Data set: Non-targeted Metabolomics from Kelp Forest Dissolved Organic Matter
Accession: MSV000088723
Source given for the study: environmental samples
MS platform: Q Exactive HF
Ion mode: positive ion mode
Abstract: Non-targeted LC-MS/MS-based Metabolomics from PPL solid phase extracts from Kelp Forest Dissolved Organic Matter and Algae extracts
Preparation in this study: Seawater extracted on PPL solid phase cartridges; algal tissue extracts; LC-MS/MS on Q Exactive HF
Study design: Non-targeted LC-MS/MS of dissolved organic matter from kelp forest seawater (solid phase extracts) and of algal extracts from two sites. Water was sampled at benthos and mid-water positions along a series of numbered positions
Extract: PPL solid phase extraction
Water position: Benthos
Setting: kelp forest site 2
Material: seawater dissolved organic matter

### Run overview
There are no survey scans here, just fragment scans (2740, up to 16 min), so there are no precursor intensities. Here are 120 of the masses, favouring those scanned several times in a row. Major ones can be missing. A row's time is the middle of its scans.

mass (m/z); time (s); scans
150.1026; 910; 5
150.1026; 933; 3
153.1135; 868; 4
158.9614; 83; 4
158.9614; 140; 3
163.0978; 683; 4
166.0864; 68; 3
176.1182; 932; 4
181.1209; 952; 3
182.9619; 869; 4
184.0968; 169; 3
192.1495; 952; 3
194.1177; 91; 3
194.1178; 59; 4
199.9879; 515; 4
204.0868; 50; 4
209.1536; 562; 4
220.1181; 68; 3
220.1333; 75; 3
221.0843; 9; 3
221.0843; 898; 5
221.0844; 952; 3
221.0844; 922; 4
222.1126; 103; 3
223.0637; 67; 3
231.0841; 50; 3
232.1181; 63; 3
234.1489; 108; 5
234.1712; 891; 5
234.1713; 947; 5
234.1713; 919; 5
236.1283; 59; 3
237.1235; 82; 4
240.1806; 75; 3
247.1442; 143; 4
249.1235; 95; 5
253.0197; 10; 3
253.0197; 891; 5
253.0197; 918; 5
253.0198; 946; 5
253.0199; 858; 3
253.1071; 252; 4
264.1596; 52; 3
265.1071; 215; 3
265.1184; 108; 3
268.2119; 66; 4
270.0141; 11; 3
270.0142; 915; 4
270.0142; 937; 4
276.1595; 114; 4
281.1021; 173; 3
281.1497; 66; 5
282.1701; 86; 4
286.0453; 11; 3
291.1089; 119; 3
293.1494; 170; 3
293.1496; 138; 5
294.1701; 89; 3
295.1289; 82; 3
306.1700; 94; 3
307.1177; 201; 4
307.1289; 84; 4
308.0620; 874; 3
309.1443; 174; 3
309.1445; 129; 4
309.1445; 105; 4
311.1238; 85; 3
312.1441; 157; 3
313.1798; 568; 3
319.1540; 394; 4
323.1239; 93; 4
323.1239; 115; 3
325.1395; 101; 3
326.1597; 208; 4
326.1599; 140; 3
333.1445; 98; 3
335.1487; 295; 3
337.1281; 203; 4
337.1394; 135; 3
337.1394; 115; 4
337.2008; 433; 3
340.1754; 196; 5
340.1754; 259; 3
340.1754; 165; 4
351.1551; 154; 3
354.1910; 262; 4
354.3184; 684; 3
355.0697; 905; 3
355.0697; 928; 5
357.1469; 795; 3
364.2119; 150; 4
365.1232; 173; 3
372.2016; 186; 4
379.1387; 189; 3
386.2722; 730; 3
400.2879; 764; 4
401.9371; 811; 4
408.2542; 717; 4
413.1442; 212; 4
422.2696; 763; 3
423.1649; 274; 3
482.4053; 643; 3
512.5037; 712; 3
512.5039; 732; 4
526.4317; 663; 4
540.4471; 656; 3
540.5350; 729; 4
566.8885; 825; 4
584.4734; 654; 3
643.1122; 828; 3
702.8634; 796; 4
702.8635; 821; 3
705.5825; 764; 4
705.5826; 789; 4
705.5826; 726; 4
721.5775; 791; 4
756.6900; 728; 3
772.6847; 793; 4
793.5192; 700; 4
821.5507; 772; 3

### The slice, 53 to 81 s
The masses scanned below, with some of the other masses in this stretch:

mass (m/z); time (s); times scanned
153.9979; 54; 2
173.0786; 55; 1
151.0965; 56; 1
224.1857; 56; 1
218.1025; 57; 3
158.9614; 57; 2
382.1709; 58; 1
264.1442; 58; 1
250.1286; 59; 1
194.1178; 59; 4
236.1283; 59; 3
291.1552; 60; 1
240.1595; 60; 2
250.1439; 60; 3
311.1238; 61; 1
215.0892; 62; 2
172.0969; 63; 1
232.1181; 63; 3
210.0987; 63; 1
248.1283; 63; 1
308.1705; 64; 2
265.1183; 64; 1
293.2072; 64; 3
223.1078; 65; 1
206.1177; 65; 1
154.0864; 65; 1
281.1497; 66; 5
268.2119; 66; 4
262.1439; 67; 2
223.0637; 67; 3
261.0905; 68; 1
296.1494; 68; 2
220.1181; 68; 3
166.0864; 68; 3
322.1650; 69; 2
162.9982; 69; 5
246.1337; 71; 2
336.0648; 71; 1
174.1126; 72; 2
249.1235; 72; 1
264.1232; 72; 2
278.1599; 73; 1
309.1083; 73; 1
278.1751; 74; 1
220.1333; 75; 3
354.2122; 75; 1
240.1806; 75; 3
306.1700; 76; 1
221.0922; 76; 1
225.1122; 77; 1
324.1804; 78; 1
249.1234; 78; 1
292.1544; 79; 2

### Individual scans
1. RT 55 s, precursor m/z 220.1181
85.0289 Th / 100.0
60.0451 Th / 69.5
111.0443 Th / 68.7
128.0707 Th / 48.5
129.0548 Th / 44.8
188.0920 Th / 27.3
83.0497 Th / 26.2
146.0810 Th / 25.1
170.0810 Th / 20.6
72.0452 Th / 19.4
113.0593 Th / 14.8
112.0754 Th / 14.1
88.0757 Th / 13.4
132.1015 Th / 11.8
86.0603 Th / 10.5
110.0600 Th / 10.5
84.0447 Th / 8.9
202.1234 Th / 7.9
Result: Ion C9H18NO5+, likely [M+H]+ of C9H17NO5; structure open. Estimated probability 0.97. Likely class: Organooxygen compounds.
Peak formulas, by exact mass: 60.0451 C2H6NO+ | 72.0452 C3H6NO+ | 83.0497 C5H7O+ | 84.0447 C4H6NO+ | 85.0289 C4H5O2+ | 86.0603 C4H8NO+ | 88.0757 C4H10NO+ | 110.0600 C6H8NO+ | 111.0443 C6H7O2+ | 112.0754 C6H10NO+ | 113.0593 C6H9O2+ | 128.0707 C6H10NO2+ | 129.0548 C6H9O3+ | 132.1015 C6H14NO2+ | 146.0810 C6H12NO3+ | 170.0810 C8H12NO3+ | 188.0920 C8H14NO4+

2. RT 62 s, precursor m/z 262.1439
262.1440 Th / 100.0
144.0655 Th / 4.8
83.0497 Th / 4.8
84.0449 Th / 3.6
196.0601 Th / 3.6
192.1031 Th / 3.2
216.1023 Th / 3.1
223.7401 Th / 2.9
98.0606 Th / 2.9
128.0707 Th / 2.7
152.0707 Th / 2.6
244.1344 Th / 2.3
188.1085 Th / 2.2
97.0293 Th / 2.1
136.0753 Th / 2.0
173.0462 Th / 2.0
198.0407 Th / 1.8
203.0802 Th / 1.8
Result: Ion formula C15H20NO3+; adduct and structure open. Estimated probability 0.93.
Peak formulas, by exact mass: 83.0497 C5H7O+ | 84.0449 C4H6NO+ | 97.0293 C5H5O2+ | 98.0606 C5H8NO+ | 128.0707 C6H10NO2+ | 136.0753 C8H10NO+ | 144.0655 C6H10NO3+ | 152.0707 C8H10NO2+ | 192.1031 C11H14NO2+ | 216.1023 C13H14NO2+ | 244.1344 C15H18NO2+ | 262.1440 C15H20NO3+ precursor

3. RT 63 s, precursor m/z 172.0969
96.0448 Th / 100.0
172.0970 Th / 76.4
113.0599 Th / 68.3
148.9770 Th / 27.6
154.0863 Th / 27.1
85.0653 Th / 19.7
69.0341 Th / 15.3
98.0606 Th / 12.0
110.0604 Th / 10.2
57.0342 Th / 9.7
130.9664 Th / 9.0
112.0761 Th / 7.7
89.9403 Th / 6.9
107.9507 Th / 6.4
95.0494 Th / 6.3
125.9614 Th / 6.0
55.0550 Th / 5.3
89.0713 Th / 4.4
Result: Ion formula C8H14NO3+; adduct and structure open. Estimated probability 0.99.
Peak formulas, by exact mass: 55.0550 C4H7+ | 57.0342 C3H5O+ | 69.0341 C4H5O+ | 85.0653 C5H9O+ | 95.0494 C6H7O+ | 96.0448 C5H6NO+ | 98.0606 C5H8NO+ | 110.0604 C6H8NO+ | 112.0761 C6H10NO+ | 113.0599 C6H9O2+ | 154.0863 C8H12NO2+ | 172.0970 C8H14NO3+ precursor

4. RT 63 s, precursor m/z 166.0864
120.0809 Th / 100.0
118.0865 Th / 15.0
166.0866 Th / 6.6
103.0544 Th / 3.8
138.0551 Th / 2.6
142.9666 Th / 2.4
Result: Ion formula C9H12NO2+; adduct and structure open. Estimated probability 1.00.
Peak formulas, by exact mass: 120.0809 C8H10N+ | 166.0866 C9H12NO2+ precursor

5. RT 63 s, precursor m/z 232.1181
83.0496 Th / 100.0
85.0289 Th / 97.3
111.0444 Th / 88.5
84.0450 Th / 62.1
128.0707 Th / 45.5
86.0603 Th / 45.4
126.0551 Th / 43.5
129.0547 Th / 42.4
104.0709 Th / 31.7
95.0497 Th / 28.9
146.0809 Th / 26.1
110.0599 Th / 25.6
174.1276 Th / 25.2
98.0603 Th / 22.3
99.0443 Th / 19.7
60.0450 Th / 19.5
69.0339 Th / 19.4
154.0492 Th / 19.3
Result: Tentative composition C10H18NO5+. Estimated probability 0.88.
Peak formulas, by exact mass: 60.0450 C2H6NO+ | 69.0339 C4H5O+ | 83.0496 C5H7O+ | 84.0450 C4H6NO+ | 85.0289 C4H5O2+ | 86.0603 C4H8NO+ | 95.0497 C6H7O+ | 98.0603 C5H8NO+ | 99.0443 C5H7O2+ | 104.0709 C4H10NO2+ | 110.0599 C6H8NO+ | 111.0444 C6H7O2+ | 126.0551 C6H8NO2+ | 128.0707 C6H10NO2+ | 129.0547 C6H9O3+ | 146.0809 C6H12NO3+

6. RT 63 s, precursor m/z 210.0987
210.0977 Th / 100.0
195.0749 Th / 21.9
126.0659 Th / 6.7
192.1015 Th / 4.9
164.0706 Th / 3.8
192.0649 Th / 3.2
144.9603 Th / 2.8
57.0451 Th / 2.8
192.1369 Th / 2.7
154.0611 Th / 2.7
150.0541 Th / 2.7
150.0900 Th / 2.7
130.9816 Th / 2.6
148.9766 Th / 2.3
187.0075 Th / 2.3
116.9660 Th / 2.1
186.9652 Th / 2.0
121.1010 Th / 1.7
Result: Ion C8H12N5O2+, likely [M+H]+ of C8H11N5O2; structure open. Estimated probability 0.91.
Peak formulas, by exact mass: 57.0451 C2H5N2+ | 126.0659 C5H8N3O+ | 150.0541 C6H6N4O+• | 150.0900 C7H10N4+• | 154.0611 C6H8N3O2+ | 164.0706 C7H8N4O+• | 192.0649 C8H8N4O2+• | 195.0749 C7H9N5O2+• | 210.0977 C8H12N5O2+ precursor
Candidates for C8H11N5O2 [M+H]+, with the chance of each: 8-hydroxy-6-imino-1,3,9-trimethylpurin-2-one, Cn1c(=N)c2nc(O)n(C)c2n(C)c1=O (0.08) | 2-amino-6-methoxy-7,9-dimethylpurin-8-one, COc1nc(N)nc2c1n(C)c(=O)n2C (0.06) | 8-Aminocaffeine, Cn1c(=O)c2c(nc(N)n2C)n(C)c1=O (0.04) | Cn1c(=O)c2c(nc(O)n2C)n(C)c1=N (in silico) (0.03) | something else (0.79)

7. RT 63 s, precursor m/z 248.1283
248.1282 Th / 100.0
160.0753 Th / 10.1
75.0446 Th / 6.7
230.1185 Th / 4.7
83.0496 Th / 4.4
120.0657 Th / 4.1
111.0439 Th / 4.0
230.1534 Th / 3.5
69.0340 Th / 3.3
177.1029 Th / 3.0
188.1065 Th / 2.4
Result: Ion formula C14H18NO3+; adduct and structure open. Estimated probability 0.95.
Peak formulas, by exact mass: 69.0340 C4H5O+ | 75.0446 C3H7O2+ | 83.0496 C5H7O+ | 111.0439 C6H7O2+ | 120.0657 C4H10NO3+ | 160.0753 C10H10NO+ | 188.1065 C12H14NO+ | 230.1185 C14H16NO2+ | 248.1282 C14H18NO3+ precursor
Candidates for C14H17NO3 [M+H]+, with the chance of each: 4-[2-[[5-(hydroxymethyl)furan-2-yl]methylamino]ethyl]phenol, OCc1ccc(CNCCc2ccc(O)cc2)o1 (0.26) | 6-(2,3-dihydroindol-1-yl)-6-oxohexanoic acid, O=C(O)CCCCC(=O)N1CCc2ccccc21 (0.05) | something else (0.69)

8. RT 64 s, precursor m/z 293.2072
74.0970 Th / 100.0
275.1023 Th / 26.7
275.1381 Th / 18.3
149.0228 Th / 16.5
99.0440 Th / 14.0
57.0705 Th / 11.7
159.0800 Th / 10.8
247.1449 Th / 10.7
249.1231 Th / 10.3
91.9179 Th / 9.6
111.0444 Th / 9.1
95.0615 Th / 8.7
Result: Tentative composition C13H29N2O5+. Another ion of the same compound would help confirm this. Estimated probability 0.52.
Peak formulas, by exact mass: 57.0705 C4H9+ | 74.0970 C4H12N+ | 95.0615 C5H7N2+ | 99.0440 C5H7O2+ | 111.0444 C6H7O2+ | 159.0800 C11H11O+

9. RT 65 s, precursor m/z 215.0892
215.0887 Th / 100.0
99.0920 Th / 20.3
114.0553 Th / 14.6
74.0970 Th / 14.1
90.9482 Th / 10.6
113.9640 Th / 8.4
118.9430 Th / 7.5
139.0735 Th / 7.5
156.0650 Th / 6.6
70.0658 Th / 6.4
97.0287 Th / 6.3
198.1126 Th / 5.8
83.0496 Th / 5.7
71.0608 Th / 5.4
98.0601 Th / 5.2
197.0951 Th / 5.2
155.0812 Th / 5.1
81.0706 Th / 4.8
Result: By mass alone: 99.0920 C5H11N2+, 98.0601 C5H8NO+, 71.0608 C3H7N2+, 70.0658 C4H8N+. No confident formula. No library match.

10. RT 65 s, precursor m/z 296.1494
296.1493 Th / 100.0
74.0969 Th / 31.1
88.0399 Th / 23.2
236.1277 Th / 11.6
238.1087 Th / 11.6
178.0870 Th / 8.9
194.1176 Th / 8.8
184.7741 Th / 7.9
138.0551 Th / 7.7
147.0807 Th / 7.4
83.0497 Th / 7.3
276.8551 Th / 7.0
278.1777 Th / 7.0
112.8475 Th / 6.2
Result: Ion C15H22NO5+, likely [M+H]+ of C15H21NO5; structure open. Estimated probability 0.84.
Peak formulas, by exact mass: 74.0969 C4H12N+ | 83.0497 C5H7O+ | 88.0399 C3H6NO2+ | 138.0551 C7H8NO2+ | 147.0807 C10H11O+ | 178.0870 C10H12NO2+ | 194.1176 C11H16NO2+ | 236.1277 C13H18NO3+ | 238.1087 C12H16NO4+ | 296.1493 C15H22NO5+ precursor

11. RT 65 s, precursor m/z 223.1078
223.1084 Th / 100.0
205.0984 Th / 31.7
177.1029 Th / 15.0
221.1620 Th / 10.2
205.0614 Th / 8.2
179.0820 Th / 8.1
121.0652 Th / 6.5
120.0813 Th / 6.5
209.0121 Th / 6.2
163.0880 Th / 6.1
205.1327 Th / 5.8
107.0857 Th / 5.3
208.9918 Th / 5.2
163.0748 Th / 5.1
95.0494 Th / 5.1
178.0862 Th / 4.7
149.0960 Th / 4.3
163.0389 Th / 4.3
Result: Ion C11H15N2O3+, likely [M+H]+ of C11H14N2O3; structure open. Estimated probability 0.71.
Peak formulas, by exact mass: 95.0494 C6H7O+ | 107.0857 C8H11+ | 120.0813 C8H10N+ | 121.0652 C8H9O+ | 149.0960 C10H13O+ | 163.0389 C9H7O3+ | 163.0748 C10H11O2+ | 177.1029 C10H13N2O+ | 178.0862 C10H12NO2+ | 179.0820 C9H11N2O2+ | 205.0984 C11H13N2O2+ | 223.1084 C11H15N2O3+ precursor

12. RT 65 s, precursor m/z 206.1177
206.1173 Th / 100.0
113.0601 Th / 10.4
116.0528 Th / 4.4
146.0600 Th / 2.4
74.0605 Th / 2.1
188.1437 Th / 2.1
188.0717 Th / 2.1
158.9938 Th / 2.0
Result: Ion C12H16NO2+, likely [M+H]+ of C12H15NO2; structure open. Estimated probability 0.80.
Peak formulas, by exact mass: 74.0605 C3H8NO+ | 113.0601 C6H9O2+ | 146.0600 C9H8NO+ | 206.1173 C12H16NO2+ precursor
Candidates for C12H15NO2 [M+H]+, with the chance of each: 2-anilinoethyl 2-methylprop-2-enoate, C=C(C)C(=O)OCCNc1ccccc1 (0.16) | something else (0.84)

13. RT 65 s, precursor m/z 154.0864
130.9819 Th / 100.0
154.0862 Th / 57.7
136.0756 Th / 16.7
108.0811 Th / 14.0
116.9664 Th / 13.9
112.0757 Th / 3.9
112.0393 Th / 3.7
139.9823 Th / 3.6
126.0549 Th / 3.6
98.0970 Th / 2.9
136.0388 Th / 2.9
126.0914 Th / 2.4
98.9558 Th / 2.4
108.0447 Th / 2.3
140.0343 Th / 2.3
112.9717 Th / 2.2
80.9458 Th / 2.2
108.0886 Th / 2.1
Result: Ion formula C8H12NO2+; adduct and structure open.

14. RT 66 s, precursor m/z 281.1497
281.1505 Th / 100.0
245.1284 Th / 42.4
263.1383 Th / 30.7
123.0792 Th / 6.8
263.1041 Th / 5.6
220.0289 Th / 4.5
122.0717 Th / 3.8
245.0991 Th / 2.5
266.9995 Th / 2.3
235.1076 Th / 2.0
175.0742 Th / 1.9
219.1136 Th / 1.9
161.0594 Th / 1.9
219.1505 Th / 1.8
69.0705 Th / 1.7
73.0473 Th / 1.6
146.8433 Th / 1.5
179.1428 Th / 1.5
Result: Ion formula C14H21N2O4+; adduct and structure open.

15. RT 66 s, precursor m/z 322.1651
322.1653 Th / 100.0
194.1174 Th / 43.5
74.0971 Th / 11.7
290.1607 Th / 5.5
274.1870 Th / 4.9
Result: Ion C17H24NO5+, likely [M+H]+ of C17H23NO5; structure open. A better scan would help confirm this. Estimated probability 0.74.
Peak formulas, by exact mass: 74.0971 C4H12N+ | 194.1174 C11H16NO2+ | 322.1653 C17H24NO5+ precursor

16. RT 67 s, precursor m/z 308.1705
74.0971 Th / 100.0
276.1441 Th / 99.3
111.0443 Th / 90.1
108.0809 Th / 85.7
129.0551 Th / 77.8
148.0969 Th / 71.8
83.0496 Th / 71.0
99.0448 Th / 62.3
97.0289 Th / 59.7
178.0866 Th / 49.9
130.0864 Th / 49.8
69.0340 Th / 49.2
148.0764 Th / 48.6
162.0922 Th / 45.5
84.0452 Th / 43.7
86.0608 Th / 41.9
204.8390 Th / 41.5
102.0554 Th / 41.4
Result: Tentative composition C13H26NO7+. A better scan would help confirm this. Estimated probability 0.76.
Peak formulas, by exact mass: 69.0340 C4H5O+ | 74.0971 C4H12N+ | 83.0496 C5H7O+ | 84.0452 C4H6NO+ | 86.0608 C4H8NO+ | 97.0289 C5H5O2+ | 99.0448 C5H7O2+ | 102.0554 C4H8NO2+ | 108.0809 C7H10N+ | 111.0443 C6H7O2+ | 129.0551 C6H9O3+ | 130.0864 C6H12NO2+ | 148.0764 C9H10NO+ | 148.0969 C6H14NO3+ | 162.0922 C10H12NO+ | 178.0866 C10H12NO2+ | 276.1441 C12H22NO6+

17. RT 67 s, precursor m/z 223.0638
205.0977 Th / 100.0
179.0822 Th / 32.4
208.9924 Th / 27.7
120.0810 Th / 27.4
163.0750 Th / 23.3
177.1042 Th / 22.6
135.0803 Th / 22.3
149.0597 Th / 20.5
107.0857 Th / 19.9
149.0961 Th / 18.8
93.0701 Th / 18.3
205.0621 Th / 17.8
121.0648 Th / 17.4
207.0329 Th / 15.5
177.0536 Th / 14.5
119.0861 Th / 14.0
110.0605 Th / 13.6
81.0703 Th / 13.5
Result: By mass alone: 135.0803 C9H11O+, 121.0648 C8H9O+, 120.0810 C8H10N+, 119.0861 C9H11+, 110.0605 C6H8NO+, 107.0857 C8H11+, 93.0701 C7H9+, 81.0703 C6H9+. No confident formula. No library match.

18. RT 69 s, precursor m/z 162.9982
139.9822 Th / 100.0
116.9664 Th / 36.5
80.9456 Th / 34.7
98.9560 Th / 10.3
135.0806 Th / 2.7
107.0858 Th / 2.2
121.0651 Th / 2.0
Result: Likely inorganic or metal-containing ion. Estimated probability 0.80.

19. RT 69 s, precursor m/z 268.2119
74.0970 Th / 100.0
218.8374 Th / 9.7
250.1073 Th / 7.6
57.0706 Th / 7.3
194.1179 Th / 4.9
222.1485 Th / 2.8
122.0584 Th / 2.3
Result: Tentative composition C12H30NO5+. Estimated probability 0.58.
Peak formulas, by exact mass: 57.0706 C4H9+

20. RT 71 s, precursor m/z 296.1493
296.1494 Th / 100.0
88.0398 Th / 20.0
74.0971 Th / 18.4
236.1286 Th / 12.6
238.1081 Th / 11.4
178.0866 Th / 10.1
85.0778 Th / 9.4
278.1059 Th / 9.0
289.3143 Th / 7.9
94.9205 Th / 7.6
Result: Ion C15H22NO5+, likely [M+H]+ of C15H21NO5; structure open. Estimated probability 0.85.
Peak formulas, by exact mass: 74.0971 C4H12N+ | 88.0398 C3H6NO2+ | 178.0866 C10H12NO2+ | 236.1286 C13H18NO3+ | 238.1081 C12H16NO4+ | 296.1494 C15H22NO5+ precursor

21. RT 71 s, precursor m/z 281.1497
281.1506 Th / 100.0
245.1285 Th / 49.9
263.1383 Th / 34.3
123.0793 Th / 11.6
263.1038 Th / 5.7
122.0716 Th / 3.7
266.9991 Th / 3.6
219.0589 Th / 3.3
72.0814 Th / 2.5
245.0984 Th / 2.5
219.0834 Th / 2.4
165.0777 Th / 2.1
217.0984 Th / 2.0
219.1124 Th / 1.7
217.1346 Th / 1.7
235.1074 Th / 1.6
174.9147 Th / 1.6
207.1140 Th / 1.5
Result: Ion formula C14H21N2O4+; adduct and structure open.

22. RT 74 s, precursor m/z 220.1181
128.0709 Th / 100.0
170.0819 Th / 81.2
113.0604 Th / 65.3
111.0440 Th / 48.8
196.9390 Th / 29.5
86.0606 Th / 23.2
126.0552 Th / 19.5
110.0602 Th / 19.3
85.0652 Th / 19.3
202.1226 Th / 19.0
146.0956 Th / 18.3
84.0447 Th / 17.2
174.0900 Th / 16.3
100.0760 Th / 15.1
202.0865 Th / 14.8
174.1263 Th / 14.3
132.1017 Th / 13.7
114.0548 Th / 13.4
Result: Ion C9H18NO5+, likely [M+H]+ of C9H17NO5; structure open. Estimated probability 0.94. Likely class: Organooxygen compounds.
Peak formulas, by exact mass: 84.0447 C4H6NO+ | 85.0652 C5H9O+ | 86.0606 C4H8NO+ | 100.0760 C5H10NO+ | 110.0602 C6H8NO+ | 111.0440 C6H7O2+ | 113.0604 C6H9O2+ | 114.0548 C5H8NO2+ | 126.0552 C6H8NO2+ | 128.0709 C6H10NO2+ | 132.1017 C6H14NO2+ | 170.0819 C8H12NO3+

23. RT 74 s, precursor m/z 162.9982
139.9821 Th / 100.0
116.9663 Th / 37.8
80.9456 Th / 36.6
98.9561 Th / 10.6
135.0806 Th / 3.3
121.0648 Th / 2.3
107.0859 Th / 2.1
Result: Likely inorganic or metal-containing ion. Estimated probability 0.80.

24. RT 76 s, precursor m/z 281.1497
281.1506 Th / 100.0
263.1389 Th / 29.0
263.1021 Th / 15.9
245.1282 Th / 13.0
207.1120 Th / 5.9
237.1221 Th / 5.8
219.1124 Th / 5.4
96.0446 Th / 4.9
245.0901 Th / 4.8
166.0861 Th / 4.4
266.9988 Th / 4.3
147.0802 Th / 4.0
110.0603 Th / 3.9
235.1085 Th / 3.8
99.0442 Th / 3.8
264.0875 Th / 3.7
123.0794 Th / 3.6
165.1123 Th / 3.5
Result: Tentative composition C14H21N2O4+. Estimated probability 0.52.
Peak formulas, by exact mass: 96.0446 C5H6NO+ | 99.0442 C5H7O2+ | 110.0603 C6H8NO+ | 147.0802 C10H11O+ | 165.1123 C7H17O4+ | 166.0861 C9H12NO2+ | 219.1124 C12H15N2O2+ | 235.1085 C12H15N2O3+ | 245.1282 C14H17N2O2+ | 263.1389 C14H19N2O3+ | 281.1506 C14H21N2O4+ precursor

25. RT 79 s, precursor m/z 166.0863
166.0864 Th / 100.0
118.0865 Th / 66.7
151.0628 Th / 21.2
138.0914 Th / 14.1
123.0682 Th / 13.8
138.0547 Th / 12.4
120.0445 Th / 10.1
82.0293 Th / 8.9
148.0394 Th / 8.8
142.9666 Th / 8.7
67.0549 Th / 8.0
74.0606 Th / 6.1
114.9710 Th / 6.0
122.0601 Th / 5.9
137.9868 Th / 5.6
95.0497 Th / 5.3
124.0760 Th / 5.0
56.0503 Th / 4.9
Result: Ion formula C9H12NO2+; adduct and structure open. Estimated probability 1.00.
Peak formulas, by exact mass: 56.0503 C3H6N+ | 67.0549 C5H7+ | 74.0606 C3H8NO+ | 82.0293 C4H4NO+ | 95.0497 C6H7O+ | 120.0445 C7H6NO+ | 122.0601 C7H8NO+ | 123.0682 C7H9NO+• | 124.0760 C7H10NO+ | 138.0547 C7H8NO2+ | 138.0914 C8H12NO+ | 151.0628 C8H9NO2+• | 166.0864 C9H12NO2+ precursor

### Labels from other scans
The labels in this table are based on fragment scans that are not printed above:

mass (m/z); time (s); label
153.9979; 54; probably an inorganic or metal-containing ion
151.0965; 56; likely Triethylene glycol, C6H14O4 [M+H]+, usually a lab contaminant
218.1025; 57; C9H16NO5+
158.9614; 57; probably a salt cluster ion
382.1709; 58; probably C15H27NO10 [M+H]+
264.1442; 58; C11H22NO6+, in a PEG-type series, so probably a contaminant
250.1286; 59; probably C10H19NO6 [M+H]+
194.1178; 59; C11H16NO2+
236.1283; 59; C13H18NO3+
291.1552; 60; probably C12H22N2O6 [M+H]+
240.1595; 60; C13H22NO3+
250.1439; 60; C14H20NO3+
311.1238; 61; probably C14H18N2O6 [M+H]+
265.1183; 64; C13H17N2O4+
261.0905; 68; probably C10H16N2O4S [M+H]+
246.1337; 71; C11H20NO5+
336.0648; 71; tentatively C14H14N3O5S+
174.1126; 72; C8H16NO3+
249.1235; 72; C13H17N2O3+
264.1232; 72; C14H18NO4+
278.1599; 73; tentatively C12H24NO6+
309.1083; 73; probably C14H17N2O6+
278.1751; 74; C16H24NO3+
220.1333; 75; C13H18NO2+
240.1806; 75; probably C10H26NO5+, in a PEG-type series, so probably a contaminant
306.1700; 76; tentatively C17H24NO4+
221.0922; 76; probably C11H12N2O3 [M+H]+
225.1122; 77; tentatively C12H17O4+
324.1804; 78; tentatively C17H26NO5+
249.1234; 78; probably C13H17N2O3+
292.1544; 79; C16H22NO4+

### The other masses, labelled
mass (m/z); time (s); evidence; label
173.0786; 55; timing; probably [M+Na]+ of the molecule that gives 151.0965 (likely Triethylene glycol), usually a lab contaminant
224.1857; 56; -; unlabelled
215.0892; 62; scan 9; unlabelled
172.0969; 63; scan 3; C8H14NO3+
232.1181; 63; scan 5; tentatively C10H18NO5+
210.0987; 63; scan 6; probably C8H11N5O2 [M+H]+
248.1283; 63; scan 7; C14H18NO3+
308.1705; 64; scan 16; tentatively C13H26NO7+, in a PEG-type series, so probably a contaminant
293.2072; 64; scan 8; tentatively C13H29N2O5+
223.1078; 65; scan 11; probably C11H14N2O3 [M+H]+
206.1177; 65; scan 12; probably C12H15NO2 [M+H]+
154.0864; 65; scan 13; probably C8H12NO2+
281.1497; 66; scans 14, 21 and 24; probably C14H21N2O4+
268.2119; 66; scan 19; tentatively C12H30NO5+
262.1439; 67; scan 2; C15H20NO3+
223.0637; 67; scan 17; unlabelled
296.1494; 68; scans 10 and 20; probably C15H21NO5 [M+H]+
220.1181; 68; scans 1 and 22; probably C9H17NO5 [M+H]+, in a PEG-type series, so probably a contaminant
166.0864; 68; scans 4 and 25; C9H12NO2+
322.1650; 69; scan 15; probably C17H23NO5 [M+H]+
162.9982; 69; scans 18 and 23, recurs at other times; probably an inorganic or metal-containing ion (perhaps background, or a peak's tail)
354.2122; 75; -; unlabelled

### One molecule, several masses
- At 56 s, 2 masses probably come from one molecule, likely Triethylene glycol (C6H14O4), usually a lab contaminant: 151.0965 [M+H]+ and 173.0786 [M+Na]+.